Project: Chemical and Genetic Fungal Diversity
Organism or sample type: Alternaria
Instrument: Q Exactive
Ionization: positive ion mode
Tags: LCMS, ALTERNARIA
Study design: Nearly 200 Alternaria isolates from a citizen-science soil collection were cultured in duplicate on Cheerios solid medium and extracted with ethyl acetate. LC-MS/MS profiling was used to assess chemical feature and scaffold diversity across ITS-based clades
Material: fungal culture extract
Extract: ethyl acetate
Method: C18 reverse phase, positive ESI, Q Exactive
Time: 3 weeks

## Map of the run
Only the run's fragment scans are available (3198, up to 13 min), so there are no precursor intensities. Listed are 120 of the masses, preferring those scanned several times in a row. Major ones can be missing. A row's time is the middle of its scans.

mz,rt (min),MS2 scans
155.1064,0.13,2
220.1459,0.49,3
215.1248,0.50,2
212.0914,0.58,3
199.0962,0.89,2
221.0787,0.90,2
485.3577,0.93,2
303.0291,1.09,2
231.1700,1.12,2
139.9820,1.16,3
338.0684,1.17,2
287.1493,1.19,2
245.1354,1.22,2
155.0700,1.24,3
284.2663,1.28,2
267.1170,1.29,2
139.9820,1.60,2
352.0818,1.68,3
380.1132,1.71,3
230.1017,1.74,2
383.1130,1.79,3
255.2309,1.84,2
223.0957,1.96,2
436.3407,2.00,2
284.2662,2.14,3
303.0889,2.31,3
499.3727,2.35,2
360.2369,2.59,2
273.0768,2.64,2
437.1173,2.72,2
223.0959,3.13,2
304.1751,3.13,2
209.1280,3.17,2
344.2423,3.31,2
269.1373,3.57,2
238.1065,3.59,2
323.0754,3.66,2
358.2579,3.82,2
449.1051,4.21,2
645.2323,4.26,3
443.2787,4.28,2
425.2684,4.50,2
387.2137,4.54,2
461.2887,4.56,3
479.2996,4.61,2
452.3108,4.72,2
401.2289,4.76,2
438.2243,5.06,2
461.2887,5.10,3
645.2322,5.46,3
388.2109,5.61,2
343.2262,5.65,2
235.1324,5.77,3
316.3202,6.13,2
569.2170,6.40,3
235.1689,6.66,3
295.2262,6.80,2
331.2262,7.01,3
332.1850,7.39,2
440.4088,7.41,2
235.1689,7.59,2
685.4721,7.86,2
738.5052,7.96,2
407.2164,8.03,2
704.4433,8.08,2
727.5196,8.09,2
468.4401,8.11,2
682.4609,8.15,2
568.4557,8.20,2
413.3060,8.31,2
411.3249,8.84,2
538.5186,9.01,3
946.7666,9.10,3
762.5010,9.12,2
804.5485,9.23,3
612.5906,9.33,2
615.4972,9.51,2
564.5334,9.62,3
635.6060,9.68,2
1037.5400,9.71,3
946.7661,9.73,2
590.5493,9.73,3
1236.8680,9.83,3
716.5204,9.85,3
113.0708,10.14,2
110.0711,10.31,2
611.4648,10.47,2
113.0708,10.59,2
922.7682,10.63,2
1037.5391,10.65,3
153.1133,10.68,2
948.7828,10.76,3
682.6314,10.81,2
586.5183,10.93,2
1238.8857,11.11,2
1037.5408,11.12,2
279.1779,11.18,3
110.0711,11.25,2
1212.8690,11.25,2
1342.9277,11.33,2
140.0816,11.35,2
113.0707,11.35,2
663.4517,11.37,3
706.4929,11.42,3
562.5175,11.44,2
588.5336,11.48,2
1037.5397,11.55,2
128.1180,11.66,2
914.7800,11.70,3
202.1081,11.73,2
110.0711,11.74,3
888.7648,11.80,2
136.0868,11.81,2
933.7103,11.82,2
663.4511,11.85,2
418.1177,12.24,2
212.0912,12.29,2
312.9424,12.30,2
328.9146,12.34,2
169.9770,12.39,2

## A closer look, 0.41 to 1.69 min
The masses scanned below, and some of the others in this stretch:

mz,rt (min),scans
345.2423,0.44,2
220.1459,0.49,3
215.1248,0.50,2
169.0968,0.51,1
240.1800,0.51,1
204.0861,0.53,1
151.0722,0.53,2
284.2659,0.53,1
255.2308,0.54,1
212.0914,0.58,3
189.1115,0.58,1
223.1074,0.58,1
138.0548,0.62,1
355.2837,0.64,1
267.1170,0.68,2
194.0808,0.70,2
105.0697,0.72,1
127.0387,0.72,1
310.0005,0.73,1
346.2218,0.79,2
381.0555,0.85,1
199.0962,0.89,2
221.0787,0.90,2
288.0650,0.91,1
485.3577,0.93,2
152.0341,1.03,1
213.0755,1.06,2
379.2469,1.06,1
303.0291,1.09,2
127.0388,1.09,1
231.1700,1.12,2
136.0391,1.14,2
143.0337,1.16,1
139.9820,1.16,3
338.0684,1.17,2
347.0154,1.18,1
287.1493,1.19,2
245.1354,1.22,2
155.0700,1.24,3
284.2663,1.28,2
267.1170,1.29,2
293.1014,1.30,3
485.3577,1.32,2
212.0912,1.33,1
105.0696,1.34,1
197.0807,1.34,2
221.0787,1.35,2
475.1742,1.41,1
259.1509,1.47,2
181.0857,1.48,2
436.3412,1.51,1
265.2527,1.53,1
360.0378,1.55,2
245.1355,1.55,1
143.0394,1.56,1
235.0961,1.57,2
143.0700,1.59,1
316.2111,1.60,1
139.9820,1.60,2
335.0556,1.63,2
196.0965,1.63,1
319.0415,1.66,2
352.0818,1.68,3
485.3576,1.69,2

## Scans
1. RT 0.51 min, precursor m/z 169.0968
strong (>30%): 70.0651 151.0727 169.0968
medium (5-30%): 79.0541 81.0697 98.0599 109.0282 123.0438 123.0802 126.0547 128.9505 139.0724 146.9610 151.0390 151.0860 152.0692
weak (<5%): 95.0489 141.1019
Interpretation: Ion formula C8H13N2O2+; adduct and structure open.

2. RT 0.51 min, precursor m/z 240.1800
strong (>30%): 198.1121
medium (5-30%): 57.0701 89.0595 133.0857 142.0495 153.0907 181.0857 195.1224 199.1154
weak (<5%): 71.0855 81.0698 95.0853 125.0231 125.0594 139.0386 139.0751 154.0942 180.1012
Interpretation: Tentative composition C10H26NO5+. A better scan would help confirm this. Some main peaks are unassigned, so the spectrum may be mixed.

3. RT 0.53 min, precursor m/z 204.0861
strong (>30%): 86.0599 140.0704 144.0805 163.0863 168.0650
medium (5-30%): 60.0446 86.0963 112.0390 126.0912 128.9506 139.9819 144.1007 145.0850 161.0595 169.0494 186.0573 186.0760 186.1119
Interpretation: Ion formula C8H14NO5+; adduct and structure open. A better scan would help confirm this.

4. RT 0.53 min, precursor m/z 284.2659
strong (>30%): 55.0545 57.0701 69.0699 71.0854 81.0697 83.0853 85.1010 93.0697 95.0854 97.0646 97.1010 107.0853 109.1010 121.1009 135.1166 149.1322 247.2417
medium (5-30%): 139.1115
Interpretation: Ion formula C18H35O2+; adduct and structure open. What was isolated is the M+1 isotope of that ion.

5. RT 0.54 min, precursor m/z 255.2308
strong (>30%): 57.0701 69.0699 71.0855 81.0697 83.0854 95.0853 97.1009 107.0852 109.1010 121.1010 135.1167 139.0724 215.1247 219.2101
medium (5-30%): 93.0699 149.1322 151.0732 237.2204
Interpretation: Ion formula C16H31O2+; adduct and structure open.
Peak formulas, by exact mass: 57.0701 C4H9+ (loss of C12H22O2); 69.0699 C5H9+ (loss of C11H22O2); 71.0855 C5H11+ (loss of C11H20O2); 81.0697 C6H9+ (loss of C10H22O2); 83.0854 C6H11+ (loss of C10H20O2); 93.0699 C7H9+; 95.0853 C7H11+ (loss of C9H20O2); 97.1009 C7H13+ (loss of C9H18O2); 107.0852 C8H11+; 109.1010 C8H13+ (loss of C8H18O2); 135.1167 C10H15+; 219.2101 C16H27+ (loss of 2 H2O); 237.2204 C16H29O+ (loss of H2O)

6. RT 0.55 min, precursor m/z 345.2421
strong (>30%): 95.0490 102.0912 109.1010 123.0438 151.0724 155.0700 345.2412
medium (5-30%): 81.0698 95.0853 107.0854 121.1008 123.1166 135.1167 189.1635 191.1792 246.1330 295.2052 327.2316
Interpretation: Ion formula C22H33O3+; adduct and structure open.
Peak formulas, by exact mass: 81.0698 C6H9+; 95.0490 C6H7O+; 95.0853 C7H11+; 107.0854 C8H11+; 109.1010 C8H13+; 123.0438 C7H7O2+; 123.1166 C9H15+; 135.1167 C10H15+; 155.0700 C8H11O3+ (loss of C14H22); 189.1635 C14H21+ (loss of C8H12O3); 191.1792 C14H23+ (loss of C8H10O3); 295.2052 C21H27O+; 327.2316 C22H31O2+ (loss of H2O); 345.2412 C22H33O3+ (precursor)

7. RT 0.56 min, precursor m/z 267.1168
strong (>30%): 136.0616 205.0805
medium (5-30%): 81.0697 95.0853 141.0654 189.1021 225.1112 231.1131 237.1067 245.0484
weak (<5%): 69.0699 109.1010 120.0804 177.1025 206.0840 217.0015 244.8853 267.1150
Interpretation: Ion C8H16N6NaO3+, likely [M+Na]+ of C8H16N6O3; structure open. A better scan would help confirm this.
Peak formulas, by exact mass: 136.0616 C5H6N5+; 141.0654 C6H9N2O2+ (loss of C2H7N4NaO); 205.0805 C6H10N6NaO+ (loss of C2H6O2); 237.1067 C7H14N6NaO2+ (loss of CH2O); 267.1150 C8H16N6NaO3+ (precursor)
Candidates for C8H16N6O3 [M+Na]+, with the chance of each: COCN(COC)c1nc(N)nc(NCO)n1, p=0.34; COCNc1nc(NCO)nc(NCOC)n1, p=0.07; COCNc1nc(N)nc(N(CO)COC)n1, p=0.04; not listed, p=0.55

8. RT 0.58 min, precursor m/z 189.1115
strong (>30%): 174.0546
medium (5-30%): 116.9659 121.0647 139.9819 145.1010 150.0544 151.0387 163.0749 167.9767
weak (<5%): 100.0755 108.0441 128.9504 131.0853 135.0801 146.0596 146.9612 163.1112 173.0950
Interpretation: Ion formula C9H17O4+; adduct and structure open. A better scan would help confirm this. Some main peaks are unassigned, so the spectrum may be mixed.

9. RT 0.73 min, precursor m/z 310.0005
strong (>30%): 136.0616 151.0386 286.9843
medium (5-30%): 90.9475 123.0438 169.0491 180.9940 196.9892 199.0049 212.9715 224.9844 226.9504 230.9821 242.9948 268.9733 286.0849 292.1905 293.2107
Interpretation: Likely iron adduct ion: FeC11H12NO6+.

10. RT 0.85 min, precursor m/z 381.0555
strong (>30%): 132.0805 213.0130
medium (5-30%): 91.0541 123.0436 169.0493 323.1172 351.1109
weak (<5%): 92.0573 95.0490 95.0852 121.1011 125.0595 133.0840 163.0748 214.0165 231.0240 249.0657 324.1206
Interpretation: Small ions: 169.0493 C8H9O4+, 132.0805 C9H10N+, 123.0436 C7H7O2+, 91.0541 C7H7+. No formula scored well. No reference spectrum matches.

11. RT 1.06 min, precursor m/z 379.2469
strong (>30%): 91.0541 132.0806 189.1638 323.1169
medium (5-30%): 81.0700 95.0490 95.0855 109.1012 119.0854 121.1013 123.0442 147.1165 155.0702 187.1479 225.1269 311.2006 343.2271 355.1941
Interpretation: Ion C22H35O5+, likely [M+H]+ of C22H34O5; structure open.
Peak formulas, by exact mass: 81.0700 C6H9+; 91.0541 C7H7+; 95.0490 C6H7O+; 95.0855 C7H11+; 109.1012 C8H13+; 119.0854 C9H11+; 123.0442 C7H7O2+; 147.1165 C11H15+; 155.0702 C8H11O3+; 187.1479 C14H19+ (loss of C8H16O5); 189.1638 C14H21+ (loss of C8H14O5); 311.2006 C21H27O2+; 343.2271 C22H31O3+ (loss of 2 H2O)

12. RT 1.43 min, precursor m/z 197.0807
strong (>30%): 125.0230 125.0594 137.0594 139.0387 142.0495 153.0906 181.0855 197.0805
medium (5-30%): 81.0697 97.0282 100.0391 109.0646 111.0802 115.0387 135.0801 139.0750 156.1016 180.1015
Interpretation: Ion formula C10H13O4+; adduct and structure open.
Peak formulas, by exact mass: 81.0697 C6H9+ (loss of C4H4O4); 97.0282 C5H5O2+ (loss of C5H8O2); 109.0646 C7H9O+ (loss of C3H4O3); 111.0802 C7H11O+ (loss of C3H2O3); 115.0387 C5H7O3+ (loss of C5H6O); 125.0230 C6H5O3+ (loss of C4H8O); 125.0594 C7H9O2+ (loss of C3H4O2); 135.0801 C9H11O+ (loss of CH2O3); 137.0594 C8H9O2+ (loss of C2H4O2); 139.0387 C7H7O3+ (loss of C3H6O); 139.0750 C8H11O2+ (loss of C2H2O2); 153.0906 C9H13O2+ (loss of CO2); 197.0805 C10H13O4+ (precursor)

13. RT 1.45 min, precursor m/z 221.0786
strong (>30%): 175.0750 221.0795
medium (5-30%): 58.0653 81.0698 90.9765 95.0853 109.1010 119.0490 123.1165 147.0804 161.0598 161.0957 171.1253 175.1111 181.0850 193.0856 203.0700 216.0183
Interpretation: Tentative composition C10H14NaO4+. This ion alone may not settle the call.

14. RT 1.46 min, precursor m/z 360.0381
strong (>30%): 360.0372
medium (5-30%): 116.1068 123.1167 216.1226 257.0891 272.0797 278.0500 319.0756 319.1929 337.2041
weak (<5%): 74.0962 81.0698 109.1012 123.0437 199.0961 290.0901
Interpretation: Small ions: 123.1167 C9H15+, 123.0437 C7H7O2+, 116.1068 C6H14NO+, 109.1012 C8H13+, 81.0698 C6H9+, 74.0962 C4H12N+. No formula scored well. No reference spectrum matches.

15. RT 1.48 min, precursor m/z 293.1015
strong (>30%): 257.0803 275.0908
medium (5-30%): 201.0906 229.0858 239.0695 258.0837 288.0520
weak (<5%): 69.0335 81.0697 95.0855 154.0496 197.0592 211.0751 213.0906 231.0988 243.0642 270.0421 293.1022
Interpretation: [M+H]+ of C15H16O6. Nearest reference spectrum Altenuene, COc1cc(O)c2c(c1)C1=CC(O)C(O)CC1(C)OC2=O; the fit is partial, so an isomer is as likely.
Peak formulas, by exact mass: 69.0335 C4H5O+; 197.0592 C13H9O2+; 201.0906 C13H13O2+ (loss of C2H4O4); 211.0751 C14H11O2+; 213.0906 C14H13O2+ (loss of CH4O4); 229.0858 C14H13O3+ (loss of CH2O2 + H2O); 239.0695 C15H11O3+ (loss of 3 H2O); 257.0803 C15H13O4+ (loss of 2 H2O); 275.0908 C15H15O5+ (loss of H2O); 293.1022 C15H17O6+ (precursor)

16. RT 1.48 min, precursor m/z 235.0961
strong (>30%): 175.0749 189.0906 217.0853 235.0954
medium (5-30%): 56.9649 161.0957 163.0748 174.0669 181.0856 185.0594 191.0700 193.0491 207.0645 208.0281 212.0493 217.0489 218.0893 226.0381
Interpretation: Ion C13H15O4+, likely [M+H]+ of C13H14O4; structure open.
Peak formulas, by exact mass: 161.0957 C11H13O+ (loss of C2H2O3); 163.0748 C10H11O2+ (loss of C3H4O2); 175.0749 C11H11O2+ (loss of C2H4O2); 181.0856 C10H13O3+ (loss of C3H2O); 185.0594 C12H9O2+; 189.0906 C12H13O2+ (loss of CH2O2); 191.0700 C11H11O3+ (loss of C2H4O); 193.0491 C10H9O4+ (loss of C3H6); 207.0645 C11H11O4+ (loss of C2H4); 217.0853 C13H13O3+ (loss of H2O); 235.0954 C13H15O4+ (precursor)

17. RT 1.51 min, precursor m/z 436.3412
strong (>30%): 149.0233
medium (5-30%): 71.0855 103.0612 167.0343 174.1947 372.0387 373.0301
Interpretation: Ion C26H46NO4+, likely [M+NH4]+ of C26H42O4; structure open.
Peak formulas, by exact mass: 71.0855 C5H11+; 149.0233 C8H5O3+; 167.0343 C8H7O4+
Candidates for C26H42O4 [M+NH4]+, with the chance of each: Dinonyl phthalate, CCCCCCCCCOC(=O)c1ccccc1C(=O)OCCCCCCCCC, p=0.13; Di(2,6-dimethyl-4-heptyl) phthalate, CC(C)CC(CC(C)C)OC(=O)c1ccccc1C(=O)OC(CC(C)C)CC(C)C, p=0.04; not listed, p=0.83

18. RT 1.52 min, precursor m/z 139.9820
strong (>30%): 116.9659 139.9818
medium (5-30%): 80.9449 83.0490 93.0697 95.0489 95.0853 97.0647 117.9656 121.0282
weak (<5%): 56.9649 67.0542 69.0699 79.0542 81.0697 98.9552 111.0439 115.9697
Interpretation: No formula scored well. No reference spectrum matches.

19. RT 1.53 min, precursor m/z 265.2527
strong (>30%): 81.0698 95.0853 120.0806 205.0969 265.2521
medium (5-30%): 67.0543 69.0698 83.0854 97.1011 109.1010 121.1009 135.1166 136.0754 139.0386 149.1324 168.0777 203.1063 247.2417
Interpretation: Neutral losses: H2O to 247.2417. Small ions: 149.1324 C11H17+, 135.1166 C10H15+, 109.1010 C8H13+, 97.1011 C7H13+, 95.0853 C7H11+, 83.0854 C6H11+, 81.0698 C6H9+, 69.0698 C5H9+, 67.0543 C5H7+. No formula scored well. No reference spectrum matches.

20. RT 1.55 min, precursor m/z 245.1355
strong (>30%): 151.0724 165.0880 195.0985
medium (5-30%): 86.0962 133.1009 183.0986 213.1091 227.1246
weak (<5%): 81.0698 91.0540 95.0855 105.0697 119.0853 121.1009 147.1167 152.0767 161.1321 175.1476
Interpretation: Tentative composition C8H17N6O3+.
Peak formulas, by exact mass: 86.0962 C5H12N+ (loss of C3H5N5O3); 165.0880 C6H9N6+; 183.0986 C6H11N6O+ (loss of C2H6O2); 195.0985 C7H11N6O+; 213.1091 C7H13N6O2+ (loss of CH4O); 227.1246 C8H15N6O2+ (loss of H2O)

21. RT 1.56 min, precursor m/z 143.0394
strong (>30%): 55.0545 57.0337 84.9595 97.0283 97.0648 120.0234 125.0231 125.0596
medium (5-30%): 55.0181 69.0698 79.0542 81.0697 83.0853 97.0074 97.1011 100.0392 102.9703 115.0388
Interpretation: Small ions: 97.0648 C6H9O+, 81.0697 C6H9+, 79.0542 C6H7+, 69.0698 C5H9+. No formula scored well. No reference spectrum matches.

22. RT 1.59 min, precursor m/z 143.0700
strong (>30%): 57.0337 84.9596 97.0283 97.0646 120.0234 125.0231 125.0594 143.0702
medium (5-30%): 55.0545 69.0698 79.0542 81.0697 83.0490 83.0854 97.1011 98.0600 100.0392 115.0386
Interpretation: Ion C7H11O3+, likely [M+H]+ of C7H10O3; structure open.
Peak formulas, by exact mass: 55.0545 C4H7+ (loss of C3H4O3); 57.0337 C3H5O+ (loss of C4H6O2); 69.0698 C5H9+ (loss of C2H2O3); 79.0542 C6H7+ (loss of CH2O2 + H2O); 81.0697 C6H9+ (loss of CH2O3); 83.0490 C5H7O+ (loss of C2H4O2); 97.0283 C5H5O2+ (loss of C2H6O); 97.0646 C6H9O+ (loss of CH2O2); 115.0386 C5H7O3+ (loss of C2H4); 125.0594 C7H9O2+ (loss of H2O); 143.0702 C7H11O3+ (precursor)

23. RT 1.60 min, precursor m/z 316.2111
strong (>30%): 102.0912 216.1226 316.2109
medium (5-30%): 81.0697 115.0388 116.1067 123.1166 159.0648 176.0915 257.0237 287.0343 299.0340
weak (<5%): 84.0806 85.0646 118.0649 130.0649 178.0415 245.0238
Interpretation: [M+H]+ of C16H29NO5; best candidate, uncertain: COC(=O)CCC(=O)OCCN1C(C)(C)CC(O)CC1(C)C.
Peak formulas, by exact mass: 81.0697 C6H9+; 84.0806 C5H10N+; 85.0646 C5H9O+; 102.0912 C5H12NO+; 115.0388 C5H7O3+; 116.1067 C6H14NO+; 118.0649 C8H8N+; 123.1166 C9H15+ (loss of C7H15NO5); 130.0649 C9H8N+; 159.0648 C7H11O4+ (loss of C9H19NO); 176.0915 C7H14NO4+ (loss of C9H16O); 216.1226 C10H18NO4+ (loss of C6H12O); 316.2109 C16H30NO5+ (precursor)
Candidates for C16H29NO5 [M+H]+, with the chance of each: COC(=O)CCC(=O)OCCN1C(C)(C)CC(O)CC1(C)C, p=0.59; C=C(CC(=O)OC)OOCCN1C(C)(C)CC(O)CC1(C)C, p=0.07; COC(=O)CCC(=O)OCCN1C(C)(C)CCC(O)C1(C)C, p=0.05; not listed, p=0.29

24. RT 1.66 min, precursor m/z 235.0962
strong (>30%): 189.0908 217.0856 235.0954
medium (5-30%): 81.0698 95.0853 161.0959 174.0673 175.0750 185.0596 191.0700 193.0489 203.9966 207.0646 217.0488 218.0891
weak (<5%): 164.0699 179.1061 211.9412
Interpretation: Ion C13H15O4+, likely [M+H]+ of C13H14O4; structure open.
Peak formulas, by exact mass: 81.0698 C6H9+ (loss of C7H6O4); 95.0853 C7H11+ (loss of C6H4O4); 161.0959 C11H13O+ (loss of C2H2O3); 175.0750 C11H11O2+ (loss of C2H4O2); 179.1061 C11H15O2+ (loss of C2O2); 185.0596 C12H9O2+; 189.0908 C12H13O2+ (loss of CH2O2); 191.0700 C11H11O3+ (loss of C2H4O); 193.0489 C10H9O4+ (loss of C3H6); 207.0646 C11H11O4+ (loss of C2H4); 217.0856 C13H13O3+ (loss of H2O); 235.0954 C13H15O4+ (precursor)

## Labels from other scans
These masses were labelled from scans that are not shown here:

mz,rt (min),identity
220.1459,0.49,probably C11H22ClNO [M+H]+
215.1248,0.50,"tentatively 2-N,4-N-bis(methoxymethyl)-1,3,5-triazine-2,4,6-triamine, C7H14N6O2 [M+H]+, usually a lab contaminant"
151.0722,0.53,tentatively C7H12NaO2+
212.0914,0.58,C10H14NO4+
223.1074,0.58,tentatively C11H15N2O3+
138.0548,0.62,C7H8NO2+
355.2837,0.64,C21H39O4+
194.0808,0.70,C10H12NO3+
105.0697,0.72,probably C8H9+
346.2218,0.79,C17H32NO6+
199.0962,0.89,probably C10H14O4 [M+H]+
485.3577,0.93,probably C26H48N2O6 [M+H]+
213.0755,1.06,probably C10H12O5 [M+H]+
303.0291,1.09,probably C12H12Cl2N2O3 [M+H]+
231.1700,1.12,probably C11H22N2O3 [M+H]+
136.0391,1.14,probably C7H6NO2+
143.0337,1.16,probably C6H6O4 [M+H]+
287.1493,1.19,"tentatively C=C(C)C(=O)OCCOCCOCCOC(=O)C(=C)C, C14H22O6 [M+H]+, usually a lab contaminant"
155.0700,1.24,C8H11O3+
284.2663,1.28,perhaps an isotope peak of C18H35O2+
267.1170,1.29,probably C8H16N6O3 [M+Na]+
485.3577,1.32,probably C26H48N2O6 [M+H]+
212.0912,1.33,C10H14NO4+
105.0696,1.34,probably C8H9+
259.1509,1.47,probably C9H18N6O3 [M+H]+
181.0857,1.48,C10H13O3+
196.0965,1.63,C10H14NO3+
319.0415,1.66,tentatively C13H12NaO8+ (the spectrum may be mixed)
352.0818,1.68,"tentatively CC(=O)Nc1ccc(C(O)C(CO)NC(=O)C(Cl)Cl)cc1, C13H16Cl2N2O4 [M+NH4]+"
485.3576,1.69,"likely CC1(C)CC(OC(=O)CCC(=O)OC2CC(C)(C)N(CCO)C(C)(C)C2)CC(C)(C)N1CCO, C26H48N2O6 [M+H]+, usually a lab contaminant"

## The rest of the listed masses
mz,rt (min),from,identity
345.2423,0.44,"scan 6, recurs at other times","C22H33O3+ (perhaps background, or a peak's tail)"
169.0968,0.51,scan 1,probably C8H13N2O2+
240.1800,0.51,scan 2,tentatively C10H26NO5+ (the spectrum may be mixed)
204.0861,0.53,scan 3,probably C8H14NO5+
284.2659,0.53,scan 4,perhaps an isotope peak of C18H35O2+
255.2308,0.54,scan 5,C16H31O2+
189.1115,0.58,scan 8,probably C9H17O4+ (the spectrum may be mixed)
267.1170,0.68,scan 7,probably C8H16N6O3 [M+Na]+
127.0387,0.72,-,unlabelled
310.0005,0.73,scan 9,probably an iron adduct ion
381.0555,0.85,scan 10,unlabelled
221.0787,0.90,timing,probably [M+Na]+ of the molecule that gives 199.0962 (C10H14O4)
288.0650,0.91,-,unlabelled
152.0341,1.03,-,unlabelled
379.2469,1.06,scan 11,probably C22H34O5 [M+H]+
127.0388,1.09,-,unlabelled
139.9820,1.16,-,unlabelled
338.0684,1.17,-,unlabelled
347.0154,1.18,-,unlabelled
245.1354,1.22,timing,probably [M+H]+ of the molecule that gives 267.1170 (C8H16N6O3)
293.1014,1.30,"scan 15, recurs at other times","tentatively Altenuene or an isomer, C15H16O6 [M+H]+ (perhaps background, or a peak's tail)"
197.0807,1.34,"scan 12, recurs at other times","C10H13O4+ (perhaps background, or a peak's tail)"
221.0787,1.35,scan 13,tentatively C10H14NaO4+
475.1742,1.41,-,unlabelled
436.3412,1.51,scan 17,probably C26H42O4 [M+NH4]+
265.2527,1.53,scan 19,unlabelled
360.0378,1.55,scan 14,unlabelled
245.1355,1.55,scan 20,tentatively C8H17N6O3+
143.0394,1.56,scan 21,unlabelled
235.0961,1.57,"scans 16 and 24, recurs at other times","probably C13H14O4 [M+H]+ (perhaps background, or a peak's tail)"
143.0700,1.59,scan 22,probably C7H10O3 [M+H]+
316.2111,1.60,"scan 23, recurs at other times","tentatively COC(=O)CCC(=O)OCCN1C(C)(C)CC(O)CC1(C)C, C16H29NO5 [M+H]+, usually a lab contaminant (perhaps background, or a peak's tail)"
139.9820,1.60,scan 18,unlabelled
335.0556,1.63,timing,probably [M+H]+ of the molecule that gives 352.0818 (tentatively CC(=O)Nc1ccc(C(O)C(CO)NC(=O)C(Cl)Cl)cc1)

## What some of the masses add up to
- At 0.89 min, 2 masses probably come from one molecule, C10H14O4: 199.0962 [M+H]+ and 221.0787 [M+Na]+.
- At 1.29 min, 2 masses probably come from one molecule, C8H16N6O3: 267.1170 [M+Na]+ and 245.1354 [M+H]+.
- At 1.68 min, 2 masses probably come from one molecule, tentatively CC(=O)Nc1ccc(C(O)C(CO)NC(=O)C(Cl)Cl)cc1 (C13H16Cl2N2O4): 352.0818 [M+NH4]+ and 335.0556 [M+H]+.